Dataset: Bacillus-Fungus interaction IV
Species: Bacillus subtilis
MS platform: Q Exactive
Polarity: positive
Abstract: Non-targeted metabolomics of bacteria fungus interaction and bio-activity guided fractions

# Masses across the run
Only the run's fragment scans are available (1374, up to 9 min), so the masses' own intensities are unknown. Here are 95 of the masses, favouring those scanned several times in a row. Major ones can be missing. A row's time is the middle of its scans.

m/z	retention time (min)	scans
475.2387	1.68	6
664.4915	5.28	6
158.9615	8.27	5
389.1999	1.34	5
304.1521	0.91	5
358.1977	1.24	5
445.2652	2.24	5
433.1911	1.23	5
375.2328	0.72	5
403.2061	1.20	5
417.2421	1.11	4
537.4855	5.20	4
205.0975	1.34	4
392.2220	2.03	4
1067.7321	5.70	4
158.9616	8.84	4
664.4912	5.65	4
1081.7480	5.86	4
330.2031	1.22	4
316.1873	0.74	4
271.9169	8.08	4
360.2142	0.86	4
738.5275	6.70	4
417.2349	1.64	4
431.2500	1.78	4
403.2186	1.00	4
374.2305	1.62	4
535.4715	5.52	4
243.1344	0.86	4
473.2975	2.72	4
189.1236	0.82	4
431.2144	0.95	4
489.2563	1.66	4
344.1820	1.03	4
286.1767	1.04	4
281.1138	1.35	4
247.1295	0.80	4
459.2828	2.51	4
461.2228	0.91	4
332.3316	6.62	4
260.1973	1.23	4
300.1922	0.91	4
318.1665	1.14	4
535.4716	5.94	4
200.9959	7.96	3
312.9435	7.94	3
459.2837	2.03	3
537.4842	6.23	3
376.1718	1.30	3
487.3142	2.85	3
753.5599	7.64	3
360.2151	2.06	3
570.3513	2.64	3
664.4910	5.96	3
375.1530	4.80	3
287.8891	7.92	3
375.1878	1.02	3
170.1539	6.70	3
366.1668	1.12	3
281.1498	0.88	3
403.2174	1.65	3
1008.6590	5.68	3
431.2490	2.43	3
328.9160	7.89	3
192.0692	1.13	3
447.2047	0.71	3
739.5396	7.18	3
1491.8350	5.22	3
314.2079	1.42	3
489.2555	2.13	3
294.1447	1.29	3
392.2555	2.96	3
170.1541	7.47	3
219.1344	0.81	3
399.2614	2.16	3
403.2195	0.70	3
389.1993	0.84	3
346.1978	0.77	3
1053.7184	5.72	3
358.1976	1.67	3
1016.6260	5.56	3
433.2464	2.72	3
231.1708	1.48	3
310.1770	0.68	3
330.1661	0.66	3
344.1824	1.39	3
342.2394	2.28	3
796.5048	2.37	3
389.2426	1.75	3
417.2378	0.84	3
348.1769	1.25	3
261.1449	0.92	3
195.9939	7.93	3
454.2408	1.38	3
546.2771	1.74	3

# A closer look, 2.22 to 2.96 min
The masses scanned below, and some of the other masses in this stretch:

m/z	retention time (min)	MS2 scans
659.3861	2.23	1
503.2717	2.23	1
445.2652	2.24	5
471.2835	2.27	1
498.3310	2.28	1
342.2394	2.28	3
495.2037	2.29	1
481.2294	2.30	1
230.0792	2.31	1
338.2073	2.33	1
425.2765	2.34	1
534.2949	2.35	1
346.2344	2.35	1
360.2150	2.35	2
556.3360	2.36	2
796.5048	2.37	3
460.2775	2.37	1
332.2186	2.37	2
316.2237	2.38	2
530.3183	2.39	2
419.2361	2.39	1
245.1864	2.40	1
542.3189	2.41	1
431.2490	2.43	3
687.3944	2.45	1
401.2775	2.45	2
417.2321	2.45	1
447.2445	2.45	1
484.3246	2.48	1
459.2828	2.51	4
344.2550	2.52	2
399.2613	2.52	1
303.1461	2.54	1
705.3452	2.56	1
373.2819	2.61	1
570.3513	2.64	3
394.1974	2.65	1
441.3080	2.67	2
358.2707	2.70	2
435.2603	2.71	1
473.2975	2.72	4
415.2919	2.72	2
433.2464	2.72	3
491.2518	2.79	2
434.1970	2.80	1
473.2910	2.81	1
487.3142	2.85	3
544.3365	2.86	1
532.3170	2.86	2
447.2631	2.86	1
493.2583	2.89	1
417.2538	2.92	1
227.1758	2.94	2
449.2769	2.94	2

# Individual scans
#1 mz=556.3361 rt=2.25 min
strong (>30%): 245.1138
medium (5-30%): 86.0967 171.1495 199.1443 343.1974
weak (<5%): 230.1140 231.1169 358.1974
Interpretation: C26H46N5O8+; most likely C26H45N5O8 as [M+H]+. No structure assigned. Likely class: Polypeptides.
Peaks:
- 86.0967 C5H12N+
- 171.1495 C9H19N2O+
- 199.1443 C10H19N2O2+
- 230.1140 C9H16N3O4+
- 245.1138 C10H17N2O5+
- 343.1974 C15H27N4O5+

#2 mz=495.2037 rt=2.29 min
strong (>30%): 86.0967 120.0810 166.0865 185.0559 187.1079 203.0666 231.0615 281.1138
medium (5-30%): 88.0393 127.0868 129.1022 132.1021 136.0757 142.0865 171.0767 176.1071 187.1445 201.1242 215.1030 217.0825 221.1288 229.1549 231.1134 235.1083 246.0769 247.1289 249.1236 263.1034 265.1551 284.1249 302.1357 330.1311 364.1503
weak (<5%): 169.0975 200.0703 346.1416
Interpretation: By mass alone: 171.0767 C7H11N2O3+, 142.0865 C7H12NO2+, 136.0757 C8H10NO+, 132.1021 C6H14NO2+, 129.1022 C6H13N2O+, 127.0868 C6H11N2O+, 120.0810 C8H10N+, 88.0393 C3H6NO2+, 86.0967 C5H12N+.

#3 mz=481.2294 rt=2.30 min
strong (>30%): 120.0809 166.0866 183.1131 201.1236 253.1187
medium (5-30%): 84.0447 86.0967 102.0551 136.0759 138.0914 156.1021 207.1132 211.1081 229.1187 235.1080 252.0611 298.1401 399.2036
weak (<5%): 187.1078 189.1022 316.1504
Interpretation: Level 3: related to the [M+H]+ ion of Glu-Val-Phe, CC(C)C(NC(=O)C(N)CCC(=O)O)C(=O)NC(Cc1ccccc1)C(=O)O, with +C3H5NO2 (+87.0320 Da). That gives C22H32N4O8 ([M+H]+). The link is tentative.
Peaks:
- 84.0447 C4H6NO+
- 102.0551 C4H8NO2+
- 120.0809 C8H10N+
- 138.0914 C8H12NO+
- 156.1021 C8H14NO2+
- 166.0866 C9H12NO2+
- 183.1131 C9H15N2O2+
- 201.1236 C9H17N2O3+
- 207.1132 C11H15N2O2+
- 211.1081 C10H15N2O3+
- 229.1187 C10H17N2O4+
- 253.1187 C12H17N2O4+
- 298.1401 C13H20N3O5+ (C9H13NO3 lost)
- 316.1504 C13H22N3O6+ (C9H11NO2 lost)

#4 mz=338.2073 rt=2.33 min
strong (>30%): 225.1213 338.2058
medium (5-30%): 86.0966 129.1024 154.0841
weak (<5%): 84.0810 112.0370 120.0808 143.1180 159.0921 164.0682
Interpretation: C15H29N3NaO4+; most likely C15H29N3O4 as [M+Na]+. No structure assigned.
Peaks:
- 84.0810 C5H10N+
- 86.0966 C5H12N+
- 112.0370 C3H7NNaO2+
- 120.0808 C8H10N+
- 129.1024 C6H13N2O+
- 143.1180 C7H15N2O+ (C8H14NNaO3 lost)
- 154.0841 C6H13NNaO2+ (C9H16N2O2 lost)
- 159.0921 C10H11N2+
- 164.0682 C7H11NNaO2+ (C8H18N2O2 lost)
- 225.1213 C9H18N2NaO3+ (C6H11NO lost)
- 338.2058 C15H29N3NaO4+ (precursor)

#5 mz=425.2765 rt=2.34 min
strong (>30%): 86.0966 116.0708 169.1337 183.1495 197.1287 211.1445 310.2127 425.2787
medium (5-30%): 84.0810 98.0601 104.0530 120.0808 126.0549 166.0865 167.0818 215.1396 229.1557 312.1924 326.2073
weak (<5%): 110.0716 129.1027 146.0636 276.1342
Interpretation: C21H37N4O5+; most likely C21H36N4O5 as [M+H]+. No structure assigned.
Peaks:
- 84.0810 C5H10N+
- 86.0966 C5H12N+
- 98.0601 C5H8NO+
- 110.0716 C5H8N3+
- 116.0708 C5H10NO2+
- 120.0808 C8H10N+
- 126.0549 C6H8NO2+
- 166.0865 C9H12NO2+
- 167.0818 C8H11N2O2+
- 169.1337 C9H17N2O+
- 183.1495 C10H19N2O+
- 197.1287 C10H17N2O2+
- 211.1445 C11H19N2O2+
- 215.1396 C10H19N2O3+
- 229.1557 C11H21N2O3+ (C10H16N2O2 lost)
- 310.2127 C16H28N3O3+ (C5H9NO2 lost)
- 312.1924 C15H26N3O4+ (C6H11NO lost)
- 326.2073 C16H28N3O4+ (C5H9NO lost)
- 425.2787 C21H37N4O5+ (precursor)
Possible structures for C21H36N4O5 [M+H]+ (probability):
- 14% CC(C)CC(N)C(=O)N1CCCC1C(=O)NC(C(=O)N1CCCC1C(=O)O)C(C)C (in silico)
- 4% CCC(C)C(N)C(=O)N1CCCC1C(=O)NC(C(=O)N1CCCC1C(=O)O)C(C)C (in silico)
- 82% other

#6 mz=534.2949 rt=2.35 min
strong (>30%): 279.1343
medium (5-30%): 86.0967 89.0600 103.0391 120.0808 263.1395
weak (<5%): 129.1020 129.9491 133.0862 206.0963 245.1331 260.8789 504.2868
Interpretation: C26H40N5O7+; most likely C26H39N5O7 as [M+H]+. No structure assigned. This scan alone may not settle the call.
Peaks:
- 86.0967 C5H12N+
- 103.0391 C4H7O3+
- 120.0808 C8H10N+
- 245.1331 C19H17+
- 263.1395 C14H19N2O3+
- 279.1343 C14H19N2O4+

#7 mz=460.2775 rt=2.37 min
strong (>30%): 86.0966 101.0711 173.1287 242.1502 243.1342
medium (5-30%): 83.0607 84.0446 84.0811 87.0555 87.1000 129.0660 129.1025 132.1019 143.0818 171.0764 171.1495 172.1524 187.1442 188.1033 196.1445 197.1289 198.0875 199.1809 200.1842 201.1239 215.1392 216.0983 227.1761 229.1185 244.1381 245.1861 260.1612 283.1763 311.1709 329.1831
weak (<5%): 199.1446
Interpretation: C20H38N5O7+; most likely C20H37N5O7 as [M+H]+. No structure assigned.
Peaks:
- 83.0607 C4H7N2+
- 84.0446 C4H6NO+
- 84.0811 C5H10N+
- 86.0966 C5H12N+
- 87.0555 C3H7N2O+
- 101.0711 C4H9N2O+
- 129.0660 C5H9N2O2+
- 129.1025 C6H13N2O+
- 132.1019 C6H14NO2+
- 143.0818 C6H11N2O2+
- 171.0764 C7H11N2O3+
- 171.1495 C9H19N2O+
- 173.1287 C8H17N2O2+
- 187.1442 C9H19N2O2+
- 188.1033 C7H14N3O3+
- 196.1445 C10H18N3O+
- 197.1289 C10H17N2O2+
- 198.0875 C8H12N3O3+
- 199.1446 C10H19N2O2+
- 199.1809 C11H23N2O+
- 201.1239 C9H17N2O3+
- 215.1392 C10H19N2O3+
- 216.0983 C8H14N3O4+
- 227.1761 C12H23N2O2+
- 229.1185 C10H17N2O4+
- 242.1502 C11H20N3O3+
- 243.1342 C11H19N2O4+
- 245.1861 C12H25N2O3+
- 260.1612 C11H22N3O4+
- 311.1709 C14H23N4O4+ (C6H15NO3 lost)
- 329.1831 C14H25N4O5+ (C6H13NO2 lost)

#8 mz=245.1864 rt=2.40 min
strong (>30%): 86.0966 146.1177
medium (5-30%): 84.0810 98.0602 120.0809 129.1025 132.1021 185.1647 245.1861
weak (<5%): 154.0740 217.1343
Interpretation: Tentative: H-Leu-Ile-OH (C12H24N2O3, [M+H]+), C(=O)(NC(C(=O)O)C(C)CC)C(N)CC(C)C, or a close isomer. (Organic acids and derivatives > Carboxylic acids and derivatives).
Peaks:
- 84.0810 C5H10N+ (C7H15NO3 lost)
- 86.0966 C5H12N+ (C7H13NO3 lost)
- 120.0809 C8H10N+
- 129.1025 C6H13N2O+ (C6H12O2 lost)
- 132.1021 C6H14NO2+ (C6H11NO lost)
- 146.1177 C7H16NO2+ (C5H9NO lost)
- 185.1647 C10H21N2O+ (C2H4O2 lost)
- 245.1861 C12H25N2O3+ (precursor)

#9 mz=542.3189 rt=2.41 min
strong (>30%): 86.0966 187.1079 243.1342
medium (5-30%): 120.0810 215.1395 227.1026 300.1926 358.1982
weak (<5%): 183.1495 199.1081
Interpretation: C25H44N5O8+; most likely C25H43N5O8 as [M+H]+. No structure assigned.
Peaks:
- 86.0966 C5H12N+
- 120.0810 C8H10N+
- 183.1495 C10H19N2O+
- 187.1079 C8H15N2O3+
- 199.1081 C9H15N2O3+
- 215.1395 C10H19N2O3+
- 227.1026 C10H15N2O4+
- 243.1342 C11H19N2O4+
- 300.1926 C14H26N3O4+
- 358.1982 C16H28N3O6+ (C9H16N2O2 lost)

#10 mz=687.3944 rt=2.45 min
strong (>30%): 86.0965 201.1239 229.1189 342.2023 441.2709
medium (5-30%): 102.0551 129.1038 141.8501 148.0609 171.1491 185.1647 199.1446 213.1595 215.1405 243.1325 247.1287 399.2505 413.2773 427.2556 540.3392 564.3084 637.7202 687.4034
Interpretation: C31H55N6O11+; most likely C31H54N6O11 as [M+H]+. No structure assigned.
Peaks:
- 86.0965 C5H12N+
- 102.0551 C4H8NO2+
- 148.0609 C5H10NO4+
- 171.1491 C9H19N2O+
- 185.1647 C10H21N2O+
- 199.1446 C10H19N2O2+
- 201.1239 C9H17N2O3+
- 213.1595 C11H21N2O2+
- 229.1189 C10H17N2O4+
- 247.1287 C10H19N2O5+
- 342.2023 C16H28N3O5+
- 399.2505 C20H35N2O6+
- 413.2773 C20H37N4O5+

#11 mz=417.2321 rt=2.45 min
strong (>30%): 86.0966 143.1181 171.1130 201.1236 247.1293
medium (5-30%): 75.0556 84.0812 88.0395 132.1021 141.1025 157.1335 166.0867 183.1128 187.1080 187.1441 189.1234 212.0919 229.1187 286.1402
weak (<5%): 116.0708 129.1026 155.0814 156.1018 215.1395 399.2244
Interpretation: By mass alone: 171.1130 C8H15N2O2+, 166.0867 C9H12NO2+, 157.1335 C8H17N2O+, 143.1181 C7H15N2O+, 141.1025 C7H13N2O+, 132.1021 C6H14NO2+, 88.0395 C3H6NO2+, 86.0966 C5H12N+, 84.0812 C5H10N+, 75.0556 C2H7N2O+.

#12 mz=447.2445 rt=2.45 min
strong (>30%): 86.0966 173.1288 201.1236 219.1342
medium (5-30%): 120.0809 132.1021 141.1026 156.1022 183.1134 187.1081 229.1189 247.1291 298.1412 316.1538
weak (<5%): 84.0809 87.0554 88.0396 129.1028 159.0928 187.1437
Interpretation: C19H35N4O8+; most likely C19H34N4O8 as [M+H]+. No structure assigned. Likely class: Polypeptides.
Peaks:
- 86.0966 C5H12N+
- 88.0396 C3H6NO2+
- 120.0809 C8H10N+
- 132.1021 C6H14NO2+
- 141.1026 C7H13N2O+
- 156.1022 C8H14NO2+
- 173.1288 C8H17N2O2+
- 183.1134 C9H15N2O2+
- 187.1081 C8H15N2O3+
- 187.1437 C9H19N2O2+
- 201.1236 C9H17N2O3+
- 219.1342 C9H19N2O4+
- 229.1189 C10H17N2O4+
- 247.1291 C10H19N2O5+
- 316.1538 C18H22NO4+

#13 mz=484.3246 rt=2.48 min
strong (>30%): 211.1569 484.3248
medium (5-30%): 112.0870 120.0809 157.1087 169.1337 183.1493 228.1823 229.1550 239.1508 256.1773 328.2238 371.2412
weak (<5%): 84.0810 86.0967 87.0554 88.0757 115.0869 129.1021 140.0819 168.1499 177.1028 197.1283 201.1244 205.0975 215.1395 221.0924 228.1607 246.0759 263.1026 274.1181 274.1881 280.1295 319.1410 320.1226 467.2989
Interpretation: C22H42N7O5+; most likely C22H41N7O5 as [M+H]+. No structure assigned.
Peaks:
- 84.0810 C5H10N+
- 86.0967 C5H12N+
- 87.0554 C3H7N2O+
- 112.0870 C5H10N3+
- 115.0869 C5H11N2O+
- 120.0809 C8H10N+
- 129.1021 C6H13N2O+
- 140.0819 C6H10N3O+
- 157.1087 C6H13N4O+
- 168.1499 C9H18N3+
- 169.1337 C9H17N2O+
- 177.1028 C10H13N2O+
- 183.1493 C10H19N2O+
- 201.1244 C9H17N2O3+
- 205.0975 C11H13N2O2+
- 215.1395 C10H19N2O3+
- 228.1823 C10H22N5O+
- 229.1550 C11H21N2O3+
- 239.1508 C11H19N4O2+
- 246.0759 C13H12NO4+
- 256.1773 C11H22N5O2+
- 280.1295 C13H18N3O4+
- 328.2238 C16H30N3O4+ (C6H12N4O lost)
- 371.2412 C16H31N6O4+ (C6H11NO lost)
- 467.2989 C22H39N6O5+ (NH3 lost)
- 484.3248 C22H42N7O5+ (precursor)
Possible structures for C22H41N7O5 [M+H]+ (probability):
- 8% CCC(C)C(NC(=O)C1CCCN1C(=O)C(NC(=O)C(N)CCCNC(=N)N)C(C)C)C(=O)O (in silico)
- 7% CC(C)CC(NC(=O)C1CCCN1C(=O)C(NC(=O)C(N)CCCNC(=N)N)C(C)C)C(=O)O (in silico)
- 85% other

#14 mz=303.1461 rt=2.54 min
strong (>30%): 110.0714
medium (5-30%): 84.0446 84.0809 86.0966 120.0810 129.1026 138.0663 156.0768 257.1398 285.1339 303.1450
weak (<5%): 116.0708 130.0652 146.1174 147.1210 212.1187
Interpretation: C15H19N4O3+; most likely C15H18N4O3 as [M+H]+. No structure assigned. Likely class: Carboxylic acids and derivatives.
Peaks:
- 84.0446 C4H6NO+
- 84.0809 C5H10N+
- 86.0966 C5H12N+
- 110.0714 C5H8N3+ (C10H11NO3 lost)
- 120.0810 C8H10N+ (C7H9N3O3 lost)
- 129.1026 C6H13N2O+ (C9H6N2O2 lost)
- 130.0652 C9H8N+ (C6H11N3O3 lost)
- 138.0663 C6H8N3O+ (C9H11NO2 lost)
- 156.0768 C6H10N3O2+ (C9H9NO lost)
- 257.1398 C14H17N4O+ (CH2O2 lost)
- 285.1339 C15H17N4O2+ (H2O lost)
- 303.1450 C15H19N4O3+ (precursor)
Possible structures for C15H18N4O3 [M+H]+ (probability):
- 18% Histidinyl-Phenylalanine, NC(Cc1cnc[nH]1)C(=O)NC(Cc1ccccc1)C(=O)O
- 4% Phe-his, NC(Cc1ccccc1)C(=O)NC(Cc1cnc[nH]1)C(=O)O
- 78% other

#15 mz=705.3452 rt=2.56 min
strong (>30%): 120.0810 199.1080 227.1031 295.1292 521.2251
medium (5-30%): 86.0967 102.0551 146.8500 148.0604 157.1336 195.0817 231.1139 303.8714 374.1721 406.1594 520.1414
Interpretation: Tentative formulas, best first: C32H53N2O15+ 0.17. By mass alone: 157.1336 C8H17N2O+, 120.0810 C8H10N+, 102.0551 C4H8NO2+, 86.0967 C5H12N+.

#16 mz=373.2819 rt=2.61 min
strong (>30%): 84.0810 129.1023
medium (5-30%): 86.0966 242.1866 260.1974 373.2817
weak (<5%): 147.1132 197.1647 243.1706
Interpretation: Tentatively Lys-Ile-Leu, CCC(C)C(NC(=O)C(N)CCCCN)C(=O)NC(CC(C)C)C(=O)O or a related isomer (C18H36N4O4, [M+H]+).
Peaks:
- 84.0810 C5H10N+
- 86.0966 C5H12N+
- 129.1023 C6H13N2O+
- 197.1647 C11H21N2O+ (C7H16N2O3 lost)
- 242.1866 C12H24N3O2+ (C6H13NO2 lost)
- 260.1974 C12H26N3O3+ (C6H11NO lost)
- 373.2817 C18H37N4O4+ (precursor)

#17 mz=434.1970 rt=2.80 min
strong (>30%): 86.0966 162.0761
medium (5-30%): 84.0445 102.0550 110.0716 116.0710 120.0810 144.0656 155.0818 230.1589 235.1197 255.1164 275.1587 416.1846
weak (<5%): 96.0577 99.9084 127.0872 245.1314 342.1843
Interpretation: Tentative composition C18H32N3O7S+.
Peaks:
- 84.0445 C4H6NO+
- 86.0966 C5H12N+
- 102.0550 C4H8NO2+
- 110.0716 C5H8N3+
- 116.0710 C5H10NO2+
- 120.0810 C8H10N+
- 127.0872 C6H11N2O+
- 144.0656 C6H10NO3+
- 155.0818 C7H11N2O2+
- 162.0761 C6H12NO4+
- 255.1164 C12H19N2O2S+ (C6H13NO5 lost)
- 275.1587 C16H23N2S+
- 342.1843 C16H28N3O3S+ (C2H4O4 lost)
- 416.1846 C18H30N3O6S+ (H2O lost)

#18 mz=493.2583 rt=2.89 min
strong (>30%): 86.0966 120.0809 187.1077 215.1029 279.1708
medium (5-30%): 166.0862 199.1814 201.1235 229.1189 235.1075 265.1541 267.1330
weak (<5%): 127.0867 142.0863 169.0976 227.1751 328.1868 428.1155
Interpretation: Tentative formulas, best first: C22H41N2O8S+ 0.12. By mass alone: 120.0809 C8H10N+, 86.0966 C5H12N+.

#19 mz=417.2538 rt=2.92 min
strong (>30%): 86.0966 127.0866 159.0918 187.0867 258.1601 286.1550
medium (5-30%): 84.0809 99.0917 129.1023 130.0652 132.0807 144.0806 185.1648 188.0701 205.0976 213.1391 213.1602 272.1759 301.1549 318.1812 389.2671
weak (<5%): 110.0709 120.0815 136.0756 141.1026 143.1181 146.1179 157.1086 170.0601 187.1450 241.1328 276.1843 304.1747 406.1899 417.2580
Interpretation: Tentative formulas, best first: C27H33N2O2+ 0.18. By mass alone: 159.0918 C10H11N2+, 144.0806 C10H10N+, 132.0807 C9H10N+, 130.0652 C9H8N+, 129.1023 C6H13N2O+, 127.0866 C6H11N2O+, 99.0917 C5H11N2+, 86.0966 C5H12N+, 84.0809 C5H10N+.

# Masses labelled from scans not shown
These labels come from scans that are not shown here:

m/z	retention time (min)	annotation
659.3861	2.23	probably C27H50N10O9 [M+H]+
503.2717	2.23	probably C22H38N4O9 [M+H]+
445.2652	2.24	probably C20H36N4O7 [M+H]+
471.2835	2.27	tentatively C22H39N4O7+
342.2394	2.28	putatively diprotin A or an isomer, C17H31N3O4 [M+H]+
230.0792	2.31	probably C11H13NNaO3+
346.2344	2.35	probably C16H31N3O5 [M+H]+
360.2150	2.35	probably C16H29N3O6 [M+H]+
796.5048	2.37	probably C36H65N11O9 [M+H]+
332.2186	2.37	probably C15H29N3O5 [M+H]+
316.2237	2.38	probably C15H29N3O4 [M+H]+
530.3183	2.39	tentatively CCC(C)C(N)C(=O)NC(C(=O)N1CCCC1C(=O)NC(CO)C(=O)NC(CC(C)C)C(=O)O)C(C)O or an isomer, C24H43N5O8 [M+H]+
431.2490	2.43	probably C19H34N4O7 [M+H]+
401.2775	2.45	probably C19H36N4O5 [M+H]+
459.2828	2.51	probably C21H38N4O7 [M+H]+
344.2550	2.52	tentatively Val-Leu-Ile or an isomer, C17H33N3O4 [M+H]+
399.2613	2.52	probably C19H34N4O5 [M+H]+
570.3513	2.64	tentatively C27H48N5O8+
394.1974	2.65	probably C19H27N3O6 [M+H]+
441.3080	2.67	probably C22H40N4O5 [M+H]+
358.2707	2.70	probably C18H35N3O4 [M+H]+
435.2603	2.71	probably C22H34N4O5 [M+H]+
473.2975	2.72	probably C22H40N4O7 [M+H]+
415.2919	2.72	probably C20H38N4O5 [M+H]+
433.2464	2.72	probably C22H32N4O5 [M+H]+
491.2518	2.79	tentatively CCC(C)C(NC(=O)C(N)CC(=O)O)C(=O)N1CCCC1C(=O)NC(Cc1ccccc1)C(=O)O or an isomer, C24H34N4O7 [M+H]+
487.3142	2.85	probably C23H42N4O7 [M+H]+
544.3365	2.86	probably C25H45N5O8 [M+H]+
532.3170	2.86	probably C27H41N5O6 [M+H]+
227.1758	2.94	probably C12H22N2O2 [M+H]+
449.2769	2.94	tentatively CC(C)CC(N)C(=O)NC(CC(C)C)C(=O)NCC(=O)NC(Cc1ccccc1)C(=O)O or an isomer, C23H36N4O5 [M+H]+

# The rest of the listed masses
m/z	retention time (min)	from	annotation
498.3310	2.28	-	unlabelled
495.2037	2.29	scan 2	unlabelled
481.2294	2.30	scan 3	probably C22H32N4O8 [M+H]+
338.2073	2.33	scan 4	probably C15H29N3O4 [M+Na]+
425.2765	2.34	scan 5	probably C21H36N4O5 [M+H]+
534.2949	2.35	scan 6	probably C26H39N5O7 [M+H]+
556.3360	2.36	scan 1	probably C26H45N5O8 [M+H]+
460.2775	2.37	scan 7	probably C20H37N5O7 [M+H]+
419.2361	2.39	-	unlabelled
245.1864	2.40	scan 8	tentatively H-Leu-Ile-OH or an isomer, C12H24N2O3 [M+H]+
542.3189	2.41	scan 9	probably C25H43N5O8 [M+H]+
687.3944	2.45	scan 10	probably C31H54N6O11 [M+H]+
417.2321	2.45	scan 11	unlabelled
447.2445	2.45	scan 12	probably C19H34N4O8 [M+H]+
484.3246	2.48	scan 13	probably C22H41N7O5 [M+H]+
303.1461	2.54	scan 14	probably C15H18N4O3 [M+H]+
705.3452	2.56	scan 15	unlabelled
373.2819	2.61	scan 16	tentatively Lys-Ile-Leu or an isomer, C18H36N4O4 [M+H]+
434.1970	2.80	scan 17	tentatively C18H32N3O7S+
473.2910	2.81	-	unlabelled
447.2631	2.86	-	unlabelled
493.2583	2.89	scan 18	unlabelled
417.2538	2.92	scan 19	unlabelled